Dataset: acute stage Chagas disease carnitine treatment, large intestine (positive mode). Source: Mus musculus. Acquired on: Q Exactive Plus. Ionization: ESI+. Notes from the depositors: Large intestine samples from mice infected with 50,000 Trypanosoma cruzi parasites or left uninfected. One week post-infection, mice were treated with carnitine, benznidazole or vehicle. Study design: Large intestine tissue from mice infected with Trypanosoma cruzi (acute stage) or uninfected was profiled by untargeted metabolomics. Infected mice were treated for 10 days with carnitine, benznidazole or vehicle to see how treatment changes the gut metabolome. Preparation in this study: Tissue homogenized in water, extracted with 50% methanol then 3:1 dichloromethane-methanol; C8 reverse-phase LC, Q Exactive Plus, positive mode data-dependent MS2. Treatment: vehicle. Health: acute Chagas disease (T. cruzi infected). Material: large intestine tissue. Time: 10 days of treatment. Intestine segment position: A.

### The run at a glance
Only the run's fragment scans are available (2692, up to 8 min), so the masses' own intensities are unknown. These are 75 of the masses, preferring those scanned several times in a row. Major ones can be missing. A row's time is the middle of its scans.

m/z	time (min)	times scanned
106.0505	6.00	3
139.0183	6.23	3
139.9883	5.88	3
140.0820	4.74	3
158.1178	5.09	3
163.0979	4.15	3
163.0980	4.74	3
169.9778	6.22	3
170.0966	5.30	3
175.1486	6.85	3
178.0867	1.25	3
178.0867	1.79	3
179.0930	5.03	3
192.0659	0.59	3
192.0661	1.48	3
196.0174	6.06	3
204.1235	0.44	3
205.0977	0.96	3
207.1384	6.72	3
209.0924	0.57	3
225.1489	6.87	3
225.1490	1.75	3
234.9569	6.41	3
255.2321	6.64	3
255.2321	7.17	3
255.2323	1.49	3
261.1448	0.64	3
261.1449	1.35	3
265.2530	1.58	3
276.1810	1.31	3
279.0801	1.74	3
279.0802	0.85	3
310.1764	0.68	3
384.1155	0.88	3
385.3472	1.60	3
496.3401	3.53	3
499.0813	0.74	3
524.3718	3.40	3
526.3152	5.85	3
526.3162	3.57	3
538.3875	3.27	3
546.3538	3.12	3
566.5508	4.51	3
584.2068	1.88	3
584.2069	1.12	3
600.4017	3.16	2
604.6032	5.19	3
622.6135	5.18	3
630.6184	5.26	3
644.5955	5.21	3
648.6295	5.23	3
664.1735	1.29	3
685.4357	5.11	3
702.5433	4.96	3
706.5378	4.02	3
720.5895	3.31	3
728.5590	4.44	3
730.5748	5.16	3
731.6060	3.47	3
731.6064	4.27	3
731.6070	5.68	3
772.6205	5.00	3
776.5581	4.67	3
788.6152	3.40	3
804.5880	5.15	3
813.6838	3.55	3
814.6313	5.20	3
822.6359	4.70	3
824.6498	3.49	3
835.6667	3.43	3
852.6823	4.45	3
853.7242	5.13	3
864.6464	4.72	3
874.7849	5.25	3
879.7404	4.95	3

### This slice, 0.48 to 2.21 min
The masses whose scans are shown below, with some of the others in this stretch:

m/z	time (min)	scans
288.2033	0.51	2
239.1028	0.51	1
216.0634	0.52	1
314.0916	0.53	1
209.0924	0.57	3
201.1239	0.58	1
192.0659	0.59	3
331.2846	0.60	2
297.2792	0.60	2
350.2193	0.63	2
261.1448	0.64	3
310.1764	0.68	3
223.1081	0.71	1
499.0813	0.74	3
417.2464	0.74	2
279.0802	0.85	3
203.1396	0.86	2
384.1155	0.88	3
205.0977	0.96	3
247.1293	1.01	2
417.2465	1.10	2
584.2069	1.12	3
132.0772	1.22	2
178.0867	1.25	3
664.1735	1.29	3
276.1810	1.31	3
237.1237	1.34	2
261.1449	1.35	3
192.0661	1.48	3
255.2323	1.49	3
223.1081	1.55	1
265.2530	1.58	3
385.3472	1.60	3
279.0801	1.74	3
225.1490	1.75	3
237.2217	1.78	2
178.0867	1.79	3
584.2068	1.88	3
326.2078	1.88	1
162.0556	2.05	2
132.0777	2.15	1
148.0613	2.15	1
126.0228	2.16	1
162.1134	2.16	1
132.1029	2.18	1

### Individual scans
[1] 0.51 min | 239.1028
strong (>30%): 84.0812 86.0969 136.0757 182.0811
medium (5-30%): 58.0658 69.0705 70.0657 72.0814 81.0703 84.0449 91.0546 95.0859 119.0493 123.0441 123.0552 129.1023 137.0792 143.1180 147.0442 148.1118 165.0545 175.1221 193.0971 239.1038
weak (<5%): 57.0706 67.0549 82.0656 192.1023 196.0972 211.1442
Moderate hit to Gly-Tyr, NCC(=O)NC(Cc1ccc(O)cc1)C(=O)O; C11H14N2O4 as [M+H]+. The formula is firmer than the structure.
Annotated peaks:
239.1038: C11H15N2O4+ precursor
193.0971: C10H13N2O2+ (CH2O2 lost)
182.0811: C9H12NO3+ (C2H3NO lost)
165.0545: C9H9O3+ (C2H6N2O lost)
147.0442: C9H7O2+ (C2H8N2O2 lost)
136.0757: C8H10NO+
123.0552: C6H7N2O+
123.0441: C7H7O2+
119.0493: C8H7O+
91.0546: C7H7+
86.0969: C5H12N+
84.0812: C5H10N+
72.0814: C4H10N+
70.0657: C4H8N+

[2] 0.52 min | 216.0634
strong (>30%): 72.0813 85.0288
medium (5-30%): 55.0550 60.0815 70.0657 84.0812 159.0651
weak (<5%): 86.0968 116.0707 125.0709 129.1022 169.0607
The ion is C10H11NNaO3+. This ion alone may not settle the call. Confidence 0.96.
Annotated peaks:
159.0651: C8H10NNaO+•
85.0288: C4H5O2+
70.0657: C4H8N+
55.0550: C4H7+

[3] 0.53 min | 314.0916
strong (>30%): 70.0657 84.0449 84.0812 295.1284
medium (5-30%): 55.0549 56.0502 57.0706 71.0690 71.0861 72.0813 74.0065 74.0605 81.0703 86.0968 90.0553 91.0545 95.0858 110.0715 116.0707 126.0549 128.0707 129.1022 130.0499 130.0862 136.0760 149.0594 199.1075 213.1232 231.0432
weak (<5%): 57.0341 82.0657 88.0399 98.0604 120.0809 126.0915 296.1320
Ranked ion formulas (unconfirmed): C11H16N5O4S+, score 0.66. Top candidate: [M+H]+ of C11H15N5O4S. If C11H16N5O4S+: assigned ions: 231.0432 C8H11N2O4S+, 199.1075 C9H15N2O3+, 136.0760 C8H10NO+, 130.0862 C6H12NO2+, 130.0499 C5H8NO3+, 129.1022 C6H13N2O+, 128.0707 C6H10NO2+, 126.0915 C7H12NO+, 126.0549 C6H8NO2+, 120.0809 C8H10N+, 116.0707 C5H10NO2+, 110.0715 C5H8N3+, 98.0604 C5H8NO+, 95.0858 C7H11+, 91.0545 C7H7+, 90.0553 C3H8NO2+, 88.0399 C3H6NO2+, 86.0968 C5H12N+, 84.0812 C5H10N+, 84.0449 C4H6NO+, 82.0657 C5H8N+, 81.0703 C6H9+, 74.0605 C3H8NO+, 74.0065 C2H4NS+, 72.0813 C4H10N+, 71.0861 C5H11+, 70.0657 C4H8N+, 57.0706 C4H9+, 57.0341 C3H5O+, 56.0502 C3H6N+, 55.0549 C4H7+.

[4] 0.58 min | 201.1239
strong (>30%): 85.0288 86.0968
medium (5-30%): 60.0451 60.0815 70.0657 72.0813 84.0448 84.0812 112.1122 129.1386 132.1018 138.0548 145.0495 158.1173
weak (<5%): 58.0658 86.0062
Tentative composition C9H17N2O3+. Possibly formed in the source. Confidence 0.77.
Annotated peaks:
158.1173: C8H16NO2+ (HNCO lost)
138.0548: C7H8NO2+
132.1018: C6H14NO2+ (C3H3NO lost)
129.1386: C7H17N2+ (C2O3 lost)
112.1122: C7H14N+ (C2H3NO3 lost)
86.0968: C5H12N+
85.0288: C4H5O2+
84.0812: C5H10N+
84.0448: C4H6NO+
72.0813: C4H10N+
70.0657: C4H8N+
60.0815: C3H10N+
60.0451: C2H6NO+
58.0658: C3H8N+

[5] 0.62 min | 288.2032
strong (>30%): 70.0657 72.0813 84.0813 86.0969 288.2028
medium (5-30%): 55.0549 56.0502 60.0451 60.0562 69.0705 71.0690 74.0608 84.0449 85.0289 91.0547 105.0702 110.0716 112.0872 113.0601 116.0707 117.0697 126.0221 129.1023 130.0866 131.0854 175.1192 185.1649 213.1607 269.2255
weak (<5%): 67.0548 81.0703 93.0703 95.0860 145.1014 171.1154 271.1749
C12H26N5O3+; most likely C12H25N5O3 as [M+H]+. No structure assigned. Confidence 0.81.
Annotated peaks:
288.2028: C12H26N5O3+ precursor
213.1607: C11H21N2O2+ (CH5N3O lost)
185.1649: C10H21N2O+
175.1192: C6H15N4O2+
130.0866: C6H12NO2+
129.1023: C6H13N2O+
117.0697: C9H9+
116.0707: C5H10NO2+
113.0601: C6H9O2+
112.0872: C5H10N3+
110.0716: C5H8N3+
105.0702: C8H9+
95.0860: C7H11+
93.0703: C7H9+
91.0547: C7H7+
86.0969: C5H12N+
85.0289: C4H5O2+
84.0813: C5H10N+
84.0449: C4H6NO+
81.0703: C6H9+
74.0608: C3H8NO+
72.0813: C4H10N+
70.0657: C4H8N+
69.0705: C5H9+
67.0548: C5H7+
60.0451: C2H6NO+
56.0502: C3H6N+
55.0549: C4H7+

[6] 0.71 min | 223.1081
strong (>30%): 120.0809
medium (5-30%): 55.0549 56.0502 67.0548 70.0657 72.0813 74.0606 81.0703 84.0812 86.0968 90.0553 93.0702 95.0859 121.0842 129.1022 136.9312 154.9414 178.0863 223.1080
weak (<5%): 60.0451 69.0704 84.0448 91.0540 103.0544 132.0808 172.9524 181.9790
C11H15N2O3+; most likely C11H14N2O3 as [M+H]+. No structure assigned. Confidence 0.97.
Annotated peaks:
223.1080: C11H15N2O3+ precursor
178.0863: C10H12NO2+ (CH3NO lost)
132.0808: C9H10N+ (C2H5NO3 lost)
120.0809: C8H10N+
103.0544: C8H7+
95.0859: C7H11+
93.0702: C7H9+
91.0540: C7H7+
90.0553: C3H8NO2+
86.0968: C5H12N+
84.0812: C5H10N+
84.0448: C4H6NO+
81.0703: C6H9+
74.0606: C3H8NO+
72.0813: C4H10N+
70.0657: C4H8N+
69.0704: C5H9+
67.0548: C5H7+
60.0451: C2H6NO+
56.0502: C3H6N+
55.0549: C4H7+

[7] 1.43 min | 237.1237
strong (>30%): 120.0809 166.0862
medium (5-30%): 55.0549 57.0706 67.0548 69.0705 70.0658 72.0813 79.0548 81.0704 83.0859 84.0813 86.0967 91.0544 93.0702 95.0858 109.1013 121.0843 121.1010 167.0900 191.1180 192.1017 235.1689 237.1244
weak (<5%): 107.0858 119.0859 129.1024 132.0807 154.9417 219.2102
C12H17N2O3+; most likely C12H16N2O3 as [M+H]+. No structure assigned. Confidence 0.99. Likely class: Carboxylic acids and derivatives.
Structure candidates for C12H16N2O3 [M+H]+, most likely first:
0.08 Ala-phe, CC(N)C(=O)NC(Cc1ccccc1)C(=O)O
0.05 2-[[2-(methylamino)acetyl]amino]-3-phenylpropanoic acid, CNCC(=O)NC(Cc1ccccc1)C(=O)O (in silico)
0.87 not listed
Annotated peaks:
237.1244: C12H17N2O3+ precursor
192.1017: C11H14NO2+ (CH3NO lost)
191.1180: C11H15N2O+ (CH2O2 lost)
166.0862: C9H12NO2+ (C3H5NO lost)
132.0807: C9H10N+
129.1024: C6H13N2O+
121.1010: C9H13+
120.0809: C8H10N+
119.0859: C9H11+
109.1013: C8H13+
107.0858: C8H11+
95.0858: C7H11+
93.0702: C7H9+
91.0544: C7H7+
86.0967: C5H12N+
84.0813: C5H10N+
83.0859: C6H11+
81.0704: C6H9+
79.0548: C6H7+
72.0813: C4H10N+
70.0658: C4H8N+
69.0705: C5H9+
67.0548: C5H7+
57.0706: C4H9+
55.0549: C4H7+

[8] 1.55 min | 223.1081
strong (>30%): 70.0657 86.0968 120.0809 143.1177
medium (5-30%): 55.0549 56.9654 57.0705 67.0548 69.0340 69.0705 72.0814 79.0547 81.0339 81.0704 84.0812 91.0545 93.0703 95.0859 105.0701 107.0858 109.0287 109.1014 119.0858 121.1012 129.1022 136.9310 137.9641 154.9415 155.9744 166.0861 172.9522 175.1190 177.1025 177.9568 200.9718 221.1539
Likely Glycyl-phenylalanine, NCC(=O)NC(Cc1ccccc1)C(=O)O or a close isomer (C11H14N2O3, [M+H]+). Confidence 0.78.
Annotated peaks:
177.1025: C10H13N2O+ (CH2O2 lost)
166.0861: C9H12NO2+ (C2H3NO lost)
121.1012: C9H13+
120.0809: C8H10N+
119.0858: C9H11+
109.1014: C8H13+
109.0287: C6H5O2+
107.0858: C8H11+
105.0701: C8H9+
95.0859: C7H11+
93.0703: C7H9+
91.0545: C7H7+
86.0968: C5H12N+
84.0812: C5H10N+
81.0704: C6H9+
81.0339: C5H5O+
79.0547: C6H7+
72.0814: C4H10N+
70.0657: C4H8N+
69.0705: C5H9+
69.0340: C4H5O+
67.0548: C5H7+
57.0705: C4H9+
55.0549: C4H7+

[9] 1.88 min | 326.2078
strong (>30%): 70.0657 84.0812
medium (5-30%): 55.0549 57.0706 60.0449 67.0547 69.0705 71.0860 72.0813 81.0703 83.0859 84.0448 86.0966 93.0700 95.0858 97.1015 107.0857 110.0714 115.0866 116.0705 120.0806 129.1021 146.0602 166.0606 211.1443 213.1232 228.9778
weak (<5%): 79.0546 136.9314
Tentative composition C16H28N3O4+. Confidence 0.59.
Structure candidates for C16H27N3O4 [M+H]+, most likely first:
0.40 Ile-Pro-Pro, CCC(C)C(N)C(=O)N1CCCC1C(=O)N1CCCC1C(=O)O
0.12 Leu-Pro-Pro, CC(C)CC(N)C(=O)N1CCCC1C(=O)N1CCCC1C(=O)O
0.48 not listed
Annotated peaks:
213.1232: C10H17N2O3+
211.1443: C11H19N2O2+
166.0606: C7H8N3O2+
146.0602: C9H8NO+
129.1021: C6H13N2O+
120.0806: C8H10N+
116.0705: C5H10NO2+
115.0866: C5H11N2O+
110.0714: C5H8N3+
107.0857: C8H11+
97.1015: C7H13+
95.0858: C7H11+
93.0700: C7H9+
86.0966: C5H12N+
84.0812: C5H10N+
84.0448: C4H6NO+
83.0859: C6H11+
81.0703: C6H9+
79.0546: C6H7+
72.0813: C4H10N+
71.0860: C5H11+
70.0657: C4H8N+
69.0705: C5H9+
67.0547: C5H7+
60.0449: C2H6NO+
57.0706: C4H9+
55.0549: C4H7+

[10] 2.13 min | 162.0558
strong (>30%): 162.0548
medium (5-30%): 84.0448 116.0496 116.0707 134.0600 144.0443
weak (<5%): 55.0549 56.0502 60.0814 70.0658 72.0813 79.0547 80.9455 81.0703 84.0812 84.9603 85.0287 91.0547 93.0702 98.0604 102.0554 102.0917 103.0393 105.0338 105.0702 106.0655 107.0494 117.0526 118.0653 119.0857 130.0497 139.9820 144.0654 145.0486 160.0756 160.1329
Tentative composition C9H8NO2+. Confidence 0.83.
Annotated peaks:
162.0548: C9H8NO2+ precursor
144.0443: C9H6NO+ (H2O lost)
134.0600: C8H8NO+ (CO lost)
118.0653: C8H8N+ (CO2 lost)
116.0496: C8H6N+ (CH2O2 lost)
107.0494: C7H7O+ (C2HNO lost)
106.0655: C7H8N+ (C2O2 lost)
105.0338: C7H5O+ (C2H3NO lost)
91.0547: C7H7+ (C2HNO2 lost)
85.0287: C4H5O2+ (C5H3N lost)
79.0547: C6H7+ (C3HNO2 lost)

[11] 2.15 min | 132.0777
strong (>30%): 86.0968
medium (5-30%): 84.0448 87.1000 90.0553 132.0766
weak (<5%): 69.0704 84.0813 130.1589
The ion is C4H10N3O2+. Some main peaks are unassigned, so the spectrum may be mixed.

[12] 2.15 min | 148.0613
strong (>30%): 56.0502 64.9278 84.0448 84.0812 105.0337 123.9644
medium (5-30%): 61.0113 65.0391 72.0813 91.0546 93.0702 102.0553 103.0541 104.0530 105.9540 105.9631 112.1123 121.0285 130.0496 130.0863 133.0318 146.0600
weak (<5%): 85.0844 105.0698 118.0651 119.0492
Tentative composition C5H10NO4+. This scan alone may not settle the call. Some main peaks are unassigned, so the spectrum may be mixed.

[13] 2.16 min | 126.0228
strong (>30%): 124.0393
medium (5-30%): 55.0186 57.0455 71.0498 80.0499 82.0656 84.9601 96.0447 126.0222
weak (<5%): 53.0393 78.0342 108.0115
Tentative composition C2H8NO3S+. Some main peaks are unassigned, so the spectrum may be mixed.

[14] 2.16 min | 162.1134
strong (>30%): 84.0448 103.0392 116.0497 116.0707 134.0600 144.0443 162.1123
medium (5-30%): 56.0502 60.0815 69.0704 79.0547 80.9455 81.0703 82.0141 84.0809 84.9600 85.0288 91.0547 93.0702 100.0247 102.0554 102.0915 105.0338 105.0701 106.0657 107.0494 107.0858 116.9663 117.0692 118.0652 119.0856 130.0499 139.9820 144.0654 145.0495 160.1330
Tentative composition C7H16NO3+. Confidence 0.80.
Annotated peaks:
162.1123: C7H16NO3+ precursor
116.0707: C5H10NO2+ (C2H6O lost)
103.0392: C4H7O3+ (C3H9N lost)
102.0915: C5H12NO+ (C2H4O2 lost)
102.0554: C4H8NO2+ (C3H8O lost)
91.0547: C7H7+
85.0288: C4H5O2+
84.0809: C5H10N+ (C2H6O3 lost)
84.0448: C4H6NO+
81.0703: C6H9+
79.0547: C6H7+
69.0704: C5H9+ (C2H7NO3 lost)
60.0815: C3H10N+
56.0502: C3H6N+

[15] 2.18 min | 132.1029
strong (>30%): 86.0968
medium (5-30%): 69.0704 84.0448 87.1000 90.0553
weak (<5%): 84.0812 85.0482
[M+H]+ of C6H13NO2; a weak lead is Leucine, CC(C)CC(N)C(=O)O or something close to it. Confidence 0.65.
Annotated peaks:
90.0553: C3H8NO2+ (C3H6 lost)
86.0968: C5H12N+ (CH2O2 lost)
84.0812: C5H10N+ (CH4O2 lost)
84.0448: C4H6NO+
69.0704: C5H9+ (CH5NO2 lost)

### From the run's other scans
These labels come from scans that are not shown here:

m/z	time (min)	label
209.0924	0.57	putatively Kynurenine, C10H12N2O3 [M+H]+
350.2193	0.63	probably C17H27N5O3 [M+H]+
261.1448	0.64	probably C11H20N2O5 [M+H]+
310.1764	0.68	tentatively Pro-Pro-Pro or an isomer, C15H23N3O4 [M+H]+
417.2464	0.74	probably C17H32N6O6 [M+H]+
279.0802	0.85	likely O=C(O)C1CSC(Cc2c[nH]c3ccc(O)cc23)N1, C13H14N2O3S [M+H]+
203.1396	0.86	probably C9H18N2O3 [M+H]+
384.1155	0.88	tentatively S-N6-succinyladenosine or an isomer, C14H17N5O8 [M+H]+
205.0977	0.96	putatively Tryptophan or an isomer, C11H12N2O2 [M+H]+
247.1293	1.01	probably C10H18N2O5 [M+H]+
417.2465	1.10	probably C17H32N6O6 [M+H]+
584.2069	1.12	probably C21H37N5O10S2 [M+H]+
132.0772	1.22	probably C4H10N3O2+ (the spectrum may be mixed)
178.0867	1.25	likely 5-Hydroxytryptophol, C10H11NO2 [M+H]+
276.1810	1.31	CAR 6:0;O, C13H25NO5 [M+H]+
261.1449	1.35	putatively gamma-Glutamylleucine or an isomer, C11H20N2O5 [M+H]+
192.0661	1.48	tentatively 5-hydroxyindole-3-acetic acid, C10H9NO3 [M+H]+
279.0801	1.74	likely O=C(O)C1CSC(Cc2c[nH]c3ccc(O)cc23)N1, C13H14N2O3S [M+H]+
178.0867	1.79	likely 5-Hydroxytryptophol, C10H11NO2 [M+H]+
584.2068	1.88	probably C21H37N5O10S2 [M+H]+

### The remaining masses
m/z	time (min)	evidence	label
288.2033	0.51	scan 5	probably C12H25N5O3 [M+H]+
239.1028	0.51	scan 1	tentatively Gly-Tyr or an isomer, C11H14N2O4 [M+H]+
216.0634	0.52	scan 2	probably C10H11NNaO3+
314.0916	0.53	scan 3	unknown
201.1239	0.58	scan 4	tentatively C9H17N2O3+
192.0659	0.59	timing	probably [M+H-NH3]+ of the molecule that gives 209.0924 (putatively Kynurenine)
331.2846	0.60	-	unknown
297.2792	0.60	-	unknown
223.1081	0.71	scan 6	probably C11H14N2O3 [M+H]+
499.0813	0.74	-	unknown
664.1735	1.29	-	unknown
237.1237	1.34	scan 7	probably C12H16N2O3 [M+H]+
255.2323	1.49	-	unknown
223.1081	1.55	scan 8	likely Glycyl-phenylalanine or an isomer, C11H14N2O3 [M+H]+
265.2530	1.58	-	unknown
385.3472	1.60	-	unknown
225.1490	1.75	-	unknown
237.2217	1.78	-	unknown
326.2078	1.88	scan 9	tentatively C16H28N3O4+
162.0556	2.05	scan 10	tentatively C9H8NO2+
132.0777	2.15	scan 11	probably C4H10N3O2+ (the spectrum may be mixed)
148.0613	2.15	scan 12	tentatively C5H10NO4+ (the spectrum may be mixed)
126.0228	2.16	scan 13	tentatively C2H8NO3S+ (the spectrum may be mixed)
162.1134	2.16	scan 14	tentatively C7H16NO3+
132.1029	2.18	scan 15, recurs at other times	tentatively Leucine or an isomer, C6H13NO2 [M+H]+ (perhaps background, or a peak's tail)

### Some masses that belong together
- At 0.57 min, 2 masses probably come from one molecule, putatively Kynurenine (C10H12N2O3): 209.0924 [M+H]+ and 192.0659 [M+H-NH3]+.